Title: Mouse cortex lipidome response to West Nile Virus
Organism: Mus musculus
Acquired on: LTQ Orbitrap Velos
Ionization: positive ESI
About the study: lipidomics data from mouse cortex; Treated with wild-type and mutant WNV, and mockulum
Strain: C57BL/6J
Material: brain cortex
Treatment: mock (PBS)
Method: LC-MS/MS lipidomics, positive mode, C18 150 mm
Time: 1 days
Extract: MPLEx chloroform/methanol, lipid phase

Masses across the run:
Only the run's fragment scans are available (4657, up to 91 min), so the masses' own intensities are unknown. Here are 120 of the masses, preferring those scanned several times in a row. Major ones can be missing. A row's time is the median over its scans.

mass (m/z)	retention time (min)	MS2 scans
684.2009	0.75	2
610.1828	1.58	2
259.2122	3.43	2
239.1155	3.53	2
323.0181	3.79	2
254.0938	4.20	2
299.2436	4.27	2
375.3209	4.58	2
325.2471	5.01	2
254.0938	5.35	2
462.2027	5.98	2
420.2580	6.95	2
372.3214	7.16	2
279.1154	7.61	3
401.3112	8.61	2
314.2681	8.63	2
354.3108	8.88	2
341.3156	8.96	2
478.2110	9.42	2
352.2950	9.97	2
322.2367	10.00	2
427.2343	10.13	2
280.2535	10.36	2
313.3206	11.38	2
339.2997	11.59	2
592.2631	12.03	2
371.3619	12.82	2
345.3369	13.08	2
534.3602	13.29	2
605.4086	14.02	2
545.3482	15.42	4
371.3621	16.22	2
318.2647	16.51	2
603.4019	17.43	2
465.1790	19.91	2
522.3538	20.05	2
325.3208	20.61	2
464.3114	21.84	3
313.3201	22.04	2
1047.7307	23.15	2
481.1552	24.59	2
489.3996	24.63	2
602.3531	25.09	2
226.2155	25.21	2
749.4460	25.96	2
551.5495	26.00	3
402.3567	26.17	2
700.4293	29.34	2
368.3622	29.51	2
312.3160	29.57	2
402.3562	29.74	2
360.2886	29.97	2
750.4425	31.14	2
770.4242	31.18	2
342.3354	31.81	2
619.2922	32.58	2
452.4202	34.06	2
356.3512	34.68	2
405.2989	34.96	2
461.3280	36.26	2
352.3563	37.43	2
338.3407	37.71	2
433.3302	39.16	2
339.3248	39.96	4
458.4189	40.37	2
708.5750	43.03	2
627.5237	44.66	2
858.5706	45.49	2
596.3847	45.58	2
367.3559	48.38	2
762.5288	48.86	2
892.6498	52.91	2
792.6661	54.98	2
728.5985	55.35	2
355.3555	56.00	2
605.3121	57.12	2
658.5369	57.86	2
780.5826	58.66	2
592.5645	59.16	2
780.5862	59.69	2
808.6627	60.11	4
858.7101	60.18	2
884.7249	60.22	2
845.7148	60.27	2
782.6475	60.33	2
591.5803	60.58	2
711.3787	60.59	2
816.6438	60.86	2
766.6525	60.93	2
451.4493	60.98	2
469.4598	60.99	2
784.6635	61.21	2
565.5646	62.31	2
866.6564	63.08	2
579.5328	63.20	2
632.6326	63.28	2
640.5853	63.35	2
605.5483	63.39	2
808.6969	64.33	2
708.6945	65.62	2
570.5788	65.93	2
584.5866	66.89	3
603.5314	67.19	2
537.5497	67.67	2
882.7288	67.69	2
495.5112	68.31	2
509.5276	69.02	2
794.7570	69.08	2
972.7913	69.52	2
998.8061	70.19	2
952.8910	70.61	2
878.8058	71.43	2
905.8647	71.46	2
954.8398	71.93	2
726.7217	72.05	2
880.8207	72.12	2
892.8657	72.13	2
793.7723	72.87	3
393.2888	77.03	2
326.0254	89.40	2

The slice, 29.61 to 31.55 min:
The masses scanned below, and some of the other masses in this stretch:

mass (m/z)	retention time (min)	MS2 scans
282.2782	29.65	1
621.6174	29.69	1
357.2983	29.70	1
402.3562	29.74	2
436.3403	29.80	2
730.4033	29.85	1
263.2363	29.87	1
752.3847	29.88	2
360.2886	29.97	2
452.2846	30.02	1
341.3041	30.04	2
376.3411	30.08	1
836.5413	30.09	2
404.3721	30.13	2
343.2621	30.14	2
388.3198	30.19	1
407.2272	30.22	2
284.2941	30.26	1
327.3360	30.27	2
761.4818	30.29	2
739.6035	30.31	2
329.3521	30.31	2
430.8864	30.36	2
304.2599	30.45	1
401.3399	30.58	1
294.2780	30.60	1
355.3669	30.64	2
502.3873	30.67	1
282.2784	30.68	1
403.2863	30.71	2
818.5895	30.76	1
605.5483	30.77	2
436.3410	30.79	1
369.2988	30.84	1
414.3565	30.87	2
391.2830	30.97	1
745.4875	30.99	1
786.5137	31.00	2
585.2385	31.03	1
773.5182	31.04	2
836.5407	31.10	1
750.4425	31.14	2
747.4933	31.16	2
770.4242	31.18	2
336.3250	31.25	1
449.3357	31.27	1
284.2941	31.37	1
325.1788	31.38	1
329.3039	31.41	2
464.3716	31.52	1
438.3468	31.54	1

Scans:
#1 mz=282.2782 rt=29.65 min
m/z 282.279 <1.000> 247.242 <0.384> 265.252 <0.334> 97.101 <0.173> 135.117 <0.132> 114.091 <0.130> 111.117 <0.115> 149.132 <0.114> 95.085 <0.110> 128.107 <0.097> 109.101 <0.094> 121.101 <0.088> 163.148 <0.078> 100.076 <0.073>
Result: Tentatively the lipid FA 18:1 amide (C18H35NO, [M+H]+). Confidence 0.50.
Peak assignments: 95.085 C7H11+ | 97.101 C7H13+ | 100.076 C5H10NO+ | 109.101 C8H13+ | 111.117 C8H15+ | 114.091 C6H12NO+ | 121.101 C9H13+ | 128.107 C7H14NO+ | 135.117 C10H15+ | 149.132 C11H17+ | 247.242 C18H31+ | 265.252 C18H33O+ | 282.279 C18H36NO+ precursor

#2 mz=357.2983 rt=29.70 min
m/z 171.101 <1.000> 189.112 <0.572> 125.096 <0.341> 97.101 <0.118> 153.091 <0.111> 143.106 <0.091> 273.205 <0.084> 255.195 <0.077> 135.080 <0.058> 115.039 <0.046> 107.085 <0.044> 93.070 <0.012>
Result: Likely formula C21H40O4 ([M+H]+, ion C21H41O4+). Confidence 0.99. Likely class: Fatty Acyls.
Peak assignments: 97.101 C7H13+ | 107.085 C8H11+ | 115.039 C5H7O3+ | 125.096 C8H13O+ | 135.080 C9H11O+ | 143.106 C8H15O2+ | 153.091 C9H13O2+ | 171.101 C9H15O3+ | 189.112 C9H17O4+ | 255.195 C15H27O3+ | 273.205 C15H29O4+

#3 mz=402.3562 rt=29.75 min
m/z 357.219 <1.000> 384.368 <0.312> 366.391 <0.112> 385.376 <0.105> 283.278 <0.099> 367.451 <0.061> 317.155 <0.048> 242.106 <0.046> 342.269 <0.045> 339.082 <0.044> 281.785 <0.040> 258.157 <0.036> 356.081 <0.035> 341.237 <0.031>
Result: Ion formula probably C23H48NO4+. This scan alone may not settle the call. Some main peaks are unassigned, so the spectrum may be mixed.

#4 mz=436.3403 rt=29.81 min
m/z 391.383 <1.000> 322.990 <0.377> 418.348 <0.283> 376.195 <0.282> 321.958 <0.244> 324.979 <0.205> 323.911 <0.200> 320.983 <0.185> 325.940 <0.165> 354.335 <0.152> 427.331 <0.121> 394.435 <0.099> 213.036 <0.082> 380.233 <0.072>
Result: Ion formula probably C26H46NO4+. Some main peaks are unassigned, so the spectrum may be mixed.

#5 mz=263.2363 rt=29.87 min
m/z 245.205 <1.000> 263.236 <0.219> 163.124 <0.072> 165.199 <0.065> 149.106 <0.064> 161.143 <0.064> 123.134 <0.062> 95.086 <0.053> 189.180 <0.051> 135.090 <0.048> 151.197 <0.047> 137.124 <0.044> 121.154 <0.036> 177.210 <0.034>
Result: Composition C18H31O+; not identified further. This scan alone may not settle the call.

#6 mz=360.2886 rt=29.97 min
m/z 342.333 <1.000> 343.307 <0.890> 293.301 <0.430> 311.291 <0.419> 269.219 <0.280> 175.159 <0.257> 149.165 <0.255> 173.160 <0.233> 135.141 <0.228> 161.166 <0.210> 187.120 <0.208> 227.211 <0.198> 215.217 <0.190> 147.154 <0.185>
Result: Composition C23H38NO2+; not identified further. This scan alone may not settle the call. Some main peaks are unassigned, so the spectrum may be mixed.

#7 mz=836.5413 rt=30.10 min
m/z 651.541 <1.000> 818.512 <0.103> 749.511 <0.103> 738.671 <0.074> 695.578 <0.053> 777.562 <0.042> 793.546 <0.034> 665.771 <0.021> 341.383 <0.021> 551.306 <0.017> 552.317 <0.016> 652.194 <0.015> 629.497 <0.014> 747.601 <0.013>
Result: Ion formula probably C46H79NO10P+.

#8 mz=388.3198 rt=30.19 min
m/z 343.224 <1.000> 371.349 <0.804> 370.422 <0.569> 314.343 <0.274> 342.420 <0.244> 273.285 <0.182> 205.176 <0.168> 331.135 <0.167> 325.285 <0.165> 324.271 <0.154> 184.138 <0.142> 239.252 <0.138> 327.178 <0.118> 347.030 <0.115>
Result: Ion formula probably C25H42NO2+.

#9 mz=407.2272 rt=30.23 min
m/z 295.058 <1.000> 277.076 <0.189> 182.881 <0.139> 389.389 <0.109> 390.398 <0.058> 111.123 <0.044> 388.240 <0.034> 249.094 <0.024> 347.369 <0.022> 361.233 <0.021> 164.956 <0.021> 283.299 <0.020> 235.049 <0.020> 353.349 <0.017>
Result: Composition C20H39O4S2+; not identified further. This scan alone may not settle the call. Some main peaks are unassigned, so the spectrum may be mixed.

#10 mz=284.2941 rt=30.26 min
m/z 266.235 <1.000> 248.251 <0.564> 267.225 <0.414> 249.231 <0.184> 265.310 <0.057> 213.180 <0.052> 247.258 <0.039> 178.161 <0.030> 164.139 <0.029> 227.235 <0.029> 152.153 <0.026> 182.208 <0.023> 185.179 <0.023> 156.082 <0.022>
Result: Ion formula probably C18H38NO+.

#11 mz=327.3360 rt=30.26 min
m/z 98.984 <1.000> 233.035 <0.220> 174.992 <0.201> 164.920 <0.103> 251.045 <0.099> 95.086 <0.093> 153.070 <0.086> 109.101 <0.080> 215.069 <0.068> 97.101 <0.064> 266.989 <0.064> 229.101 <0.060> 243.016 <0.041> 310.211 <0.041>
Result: Low-mass fragments fit 109.101 C8H13+, 97.101 C7H13+, 95.086 C7H11+. No confident formula. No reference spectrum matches.

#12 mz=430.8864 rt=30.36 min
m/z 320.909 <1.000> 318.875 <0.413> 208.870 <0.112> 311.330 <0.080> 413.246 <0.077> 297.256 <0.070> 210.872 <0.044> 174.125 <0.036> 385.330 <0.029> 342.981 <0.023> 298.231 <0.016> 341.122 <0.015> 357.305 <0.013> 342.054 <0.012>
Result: Reads as inorganic or metal-containing ion. This scan alone may not settle the call. Confidence 0.78.

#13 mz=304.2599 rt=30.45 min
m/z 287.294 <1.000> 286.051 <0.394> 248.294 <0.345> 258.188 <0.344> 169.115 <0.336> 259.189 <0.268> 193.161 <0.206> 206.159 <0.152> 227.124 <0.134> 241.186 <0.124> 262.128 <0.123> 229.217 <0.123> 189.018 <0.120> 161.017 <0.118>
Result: Composition C18H35NNaO+; not identified further. Another ion of the same compound would help confirm this.

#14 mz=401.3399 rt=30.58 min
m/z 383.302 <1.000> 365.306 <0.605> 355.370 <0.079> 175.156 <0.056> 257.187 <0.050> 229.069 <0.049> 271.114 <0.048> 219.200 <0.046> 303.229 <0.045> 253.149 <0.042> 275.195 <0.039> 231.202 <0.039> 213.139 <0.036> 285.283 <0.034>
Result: Composition C27H45O2+; not identified further. This scan alone may not settle the call. Some main peaks are unassigned, so the spectrum may be mixed.

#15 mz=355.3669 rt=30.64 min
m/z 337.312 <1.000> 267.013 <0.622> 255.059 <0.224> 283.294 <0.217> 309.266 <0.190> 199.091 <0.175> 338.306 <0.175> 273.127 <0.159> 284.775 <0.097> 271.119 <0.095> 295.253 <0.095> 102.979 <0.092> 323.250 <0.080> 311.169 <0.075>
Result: Reads as siloxane background ion. This scan alone may not settle the call. Confidence 0.93.

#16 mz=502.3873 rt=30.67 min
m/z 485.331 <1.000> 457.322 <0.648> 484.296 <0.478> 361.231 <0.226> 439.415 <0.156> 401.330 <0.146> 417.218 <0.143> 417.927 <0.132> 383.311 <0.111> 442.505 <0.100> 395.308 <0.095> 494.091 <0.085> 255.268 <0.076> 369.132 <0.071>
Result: Ion formula probably C31H52NO4+. Some main peaks are unassigned, so the spectrum may be mixed.

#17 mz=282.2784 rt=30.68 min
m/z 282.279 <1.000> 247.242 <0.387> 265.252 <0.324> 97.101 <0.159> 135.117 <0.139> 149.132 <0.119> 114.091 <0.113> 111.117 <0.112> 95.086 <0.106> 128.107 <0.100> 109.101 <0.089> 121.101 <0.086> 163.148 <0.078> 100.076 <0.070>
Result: Tentatively the lipid FA 18:1 amide (C18H35NO, [M+H]+). Confidence 0.53.
Peak assignments: 95.086 C7H11+ | 97.101 C7H13+ | 100.076 C5H10NO+ | 109.101 C8H13+ | 111.117 C8H15+ | 114.091 C6H12NO+ | 121.101 C9H13+ | 128.107 C7H14NO+ | 135.117 C10H15+ | 149.132 C11H17+ | 247.242 C18H31+ | 265.252 C18H33O+ | 282.279 C18H36NO+ precursor

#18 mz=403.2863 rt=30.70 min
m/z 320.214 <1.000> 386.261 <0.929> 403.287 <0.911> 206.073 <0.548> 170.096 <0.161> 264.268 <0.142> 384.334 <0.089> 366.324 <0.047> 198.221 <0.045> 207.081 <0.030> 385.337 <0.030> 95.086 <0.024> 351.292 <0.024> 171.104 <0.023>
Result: Losses from the precursor: NH3 to 386.261. Low-mass fragments fit 170.096 C12H12N+. Formula candidates: C25H40ClN2+ 0.39. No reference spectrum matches.

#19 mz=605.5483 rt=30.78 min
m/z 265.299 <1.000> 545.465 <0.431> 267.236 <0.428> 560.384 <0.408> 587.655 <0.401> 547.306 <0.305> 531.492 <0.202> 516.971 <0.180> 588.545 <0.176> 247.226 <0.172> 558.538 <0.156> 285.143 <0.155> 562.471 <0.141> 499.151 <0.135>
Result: Composition C39H73O4+; not identified further. This scan alone may not settle the call.

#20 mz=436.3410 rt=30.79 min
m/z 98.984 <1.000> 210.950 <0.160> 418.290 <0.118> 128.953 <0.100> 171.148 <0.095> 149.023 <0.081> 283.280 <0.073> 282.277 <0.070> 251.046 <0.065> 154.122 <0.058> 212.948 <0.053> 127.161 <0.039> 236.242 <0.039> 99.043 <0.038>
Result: Ion formula probably C26H46NO4+. This scan alone may not settle the call. Some main peaks are unassigned, so the spectrum may be mixed.

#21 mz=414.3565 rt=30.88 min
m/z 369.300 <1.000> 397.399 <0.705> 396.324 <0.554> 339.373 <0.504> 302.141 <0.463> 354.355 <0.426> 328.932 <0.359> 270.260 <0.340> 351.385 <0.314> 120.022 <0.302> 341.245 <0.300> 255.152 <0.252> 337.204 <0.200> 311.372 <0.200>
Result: Ion formula probably C24H48NO4+.

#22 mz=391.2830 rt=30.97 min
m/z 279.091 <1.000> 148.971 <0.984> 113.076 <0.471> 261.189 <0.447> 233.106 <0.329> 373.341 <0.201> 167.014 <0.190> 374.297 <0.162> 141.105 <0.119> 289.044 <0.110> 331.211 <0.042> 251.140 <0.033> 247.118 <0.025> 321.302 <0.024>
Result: Ion formula probably C24H39O4+. This scan alone may not settle the call. Some main peaks are unassigned, so the spectrum may be mixed.

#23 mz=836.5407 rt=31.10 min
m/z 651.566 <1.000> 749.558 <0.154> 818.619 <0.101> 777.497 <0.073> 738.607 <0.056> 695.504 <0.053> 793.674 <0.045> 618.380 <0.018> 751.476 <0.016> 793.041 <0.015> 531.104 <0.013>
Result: Composition C46H79NO10P+; not identified further. This scan alone may not settle the call.

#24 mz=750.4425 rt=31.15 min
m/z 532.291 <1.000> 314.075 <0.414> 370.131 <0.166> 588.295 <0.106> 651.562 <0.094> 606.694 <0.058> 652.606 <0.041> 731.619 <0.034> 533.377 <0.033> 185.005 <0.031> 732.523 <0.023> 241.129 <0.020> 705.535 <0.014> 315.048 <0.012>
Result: Likely formula C44H61N3O6 ([M+Na]+, ion C44H61N3NaO6+). This scan alone may not settle the call. Confidence 0.80.
Peak assignments: 314.075 C13H13N3NaO5+
Candidates for C44H61N3O6 [M+Na]+, with the chance of each: 0.17 CC(C)(C)c1cc(Cn2c(=O)n(Cc3cc(C(C)(C)C)c(O)c(C(C)(C)C)c3)c(=O)n(Cc3cc(C(C)(C)C)c(O)c(C(C)(C)C)c3)c2=O)ccc1O | 0.83 none of these

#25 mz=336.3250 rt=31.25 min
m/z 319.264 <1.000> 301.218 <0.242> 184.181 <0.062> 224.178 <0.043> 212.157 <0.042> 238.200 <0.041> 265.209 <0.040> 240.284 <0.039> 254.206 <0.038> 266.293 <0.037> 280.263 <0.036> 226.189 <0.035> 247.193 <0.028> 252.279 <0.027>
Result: Composition C22H42NO+; not identified further. This scan alone may not settle the call. Some main peaks are unassigned, so the spectrum may be mixed.

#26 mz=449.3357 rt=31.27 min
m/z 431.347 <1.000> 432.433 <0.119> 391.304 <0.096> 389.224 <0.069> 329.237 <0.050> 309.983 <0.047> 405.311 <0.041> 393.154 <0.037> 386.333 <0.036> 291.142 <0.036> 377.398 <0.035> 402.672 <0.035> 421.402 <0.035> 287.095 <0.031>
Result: Ion formula probably C26H45N2O4+. This scan alone may not settle the call.

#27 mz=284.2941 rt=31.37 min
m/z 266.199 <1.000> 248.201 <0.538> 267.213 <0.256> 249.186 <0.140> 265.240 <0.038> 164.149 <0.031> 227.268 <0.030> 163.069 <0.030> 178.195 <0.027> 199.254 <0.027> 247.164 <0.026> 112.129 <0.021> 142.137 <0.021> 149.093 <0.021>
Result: Ion formula probably C18H38NO+. This scan alone may not settle the call. Some main peaks are unassigned, so the spectrum may be mixed.

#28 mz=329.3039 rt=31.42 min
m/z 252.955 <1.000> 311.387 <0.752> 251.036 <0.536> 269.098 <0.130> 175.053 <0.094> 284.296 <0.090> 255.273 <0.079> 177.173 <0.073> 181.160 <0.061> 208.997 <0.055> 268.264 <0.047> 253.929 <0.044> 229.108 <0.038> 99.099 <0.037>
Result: Ion formula probably C20H41O3+. Some main peaks are unassigned, so the spectrum may be mixed.

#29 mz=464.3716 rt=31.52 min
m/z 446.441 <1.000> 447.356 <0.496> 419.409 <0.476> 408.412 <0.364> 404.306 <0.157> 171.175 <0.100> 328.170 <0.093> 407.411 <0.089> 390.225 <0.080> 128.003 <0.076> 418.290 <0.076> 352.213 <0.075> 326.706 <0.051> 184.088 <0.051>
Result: Ion formula probably C28H50NO4+. This scan alone may not settle the call.

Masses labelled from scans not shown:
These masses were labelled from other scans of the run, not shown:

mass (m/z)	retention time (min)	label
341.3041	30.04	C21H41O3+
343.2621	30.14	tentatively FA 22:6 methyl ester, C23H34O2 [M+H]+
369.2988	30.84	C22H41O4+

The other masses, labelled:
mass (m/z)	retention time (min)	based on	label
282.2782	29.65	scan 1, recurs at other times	tentatively FA 18:1 amide, C18H35NO [M+H]+, usually a lab contaminant (perhaps background, or a peak's tail)
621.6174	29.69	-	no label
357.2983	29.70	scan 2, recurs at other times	probably C21H40O4 [M+H]+ (perhaps background, or a peak's tail)
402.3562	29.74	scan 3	tentatively C23H48NO4+ (the spectrum may be mixed)
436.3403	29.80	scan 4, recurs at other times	tentatively C26H46NO4+ (the spectrum may be mixed) (perhaps background, or a peak's tail)
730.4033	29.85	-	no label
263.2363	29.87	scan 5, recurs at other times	probably C18H31O+ (perhaps background, or a peak's tail)
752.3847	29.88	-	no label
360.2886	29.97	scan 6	probably C23H38NO2+ (the spectrum may be mixed)
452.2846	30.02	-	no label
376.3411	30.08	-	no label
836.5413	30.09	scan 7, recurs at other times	tentatively C46H79NO10P+ (perhaps background, or a peak's tail)
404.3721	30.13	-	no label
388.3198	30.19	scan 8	tentatively C25H42NO2+
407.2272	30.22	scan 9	probably C20H39O4S2+ (the spectrum may be mixed)
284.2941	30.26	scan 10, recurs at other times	tentatively C18H38NO+ (perhaps background, or a peak's tail)
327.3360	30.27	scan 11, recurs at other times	no label (perhaps background, or a peak's tail)
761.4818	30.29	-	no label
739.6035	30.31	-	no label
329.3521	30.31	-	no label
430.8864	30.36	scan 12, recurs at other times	probably an inorganic or metal-containing ion (perhaps background, or a peak's tail)
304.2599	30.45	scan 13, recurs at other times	probably C18H35NNaO+ (perhaps background, or a peak's tail)
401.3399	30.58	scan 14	probably C27H45O2+ (the spectrum may be mixed)
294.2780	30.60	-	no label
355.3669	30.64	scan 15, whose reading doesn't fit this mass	no label
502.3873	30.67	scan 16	tentatively C31H52NO4+ (the spectrum may be mixed)
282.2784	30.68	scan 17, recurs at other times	tentatively FA 18:1 amide, C18H35NO [M+H]+, usually a lab contaminant (perhaps background, or a peak's tail)
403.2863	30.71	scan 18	no label
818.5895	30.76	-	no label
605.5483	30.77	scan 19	probably C39H73O4+
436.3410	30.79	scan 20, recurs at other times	tentatively C26H46NO4+ (the spectrum may be mixed) (perhaps background, or a peak's tail)
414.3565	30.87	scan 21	tentatively C24H48NO4+
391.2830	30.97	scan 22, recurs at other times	tentatively C24H39O4+ (the spectrum may be mixed) (perhaps background, or a peak's tail)
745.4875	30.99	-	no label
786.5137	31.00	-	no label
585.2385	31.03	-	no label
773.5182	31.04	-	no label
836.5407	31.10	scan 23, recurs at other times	probably C46H79NO10P+ (perhaps background, or a peak's tail)
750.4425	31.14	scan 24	probably C44H61N3O6 [M+Na]+
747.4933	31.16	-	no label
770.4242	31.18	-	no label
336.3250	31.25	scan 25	probably C22H42NO+ (the spectrum may be mixed)
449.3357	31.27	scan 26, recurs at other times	tentatively C26H45N2O4+ (perhaps background, or a peak's tail)
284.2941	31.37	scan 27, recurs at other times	tentatively C18H38NO+ (the spectrum may be mixed) (perhaps background, or a peak's tail)
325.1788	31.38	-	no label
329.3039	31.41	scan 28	tentatively C20H41O3+ (the spectrum may be mixed)
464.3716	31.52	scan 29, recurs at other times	tentatively C28H50NO4+ (perhaps background, or a peak's tail)
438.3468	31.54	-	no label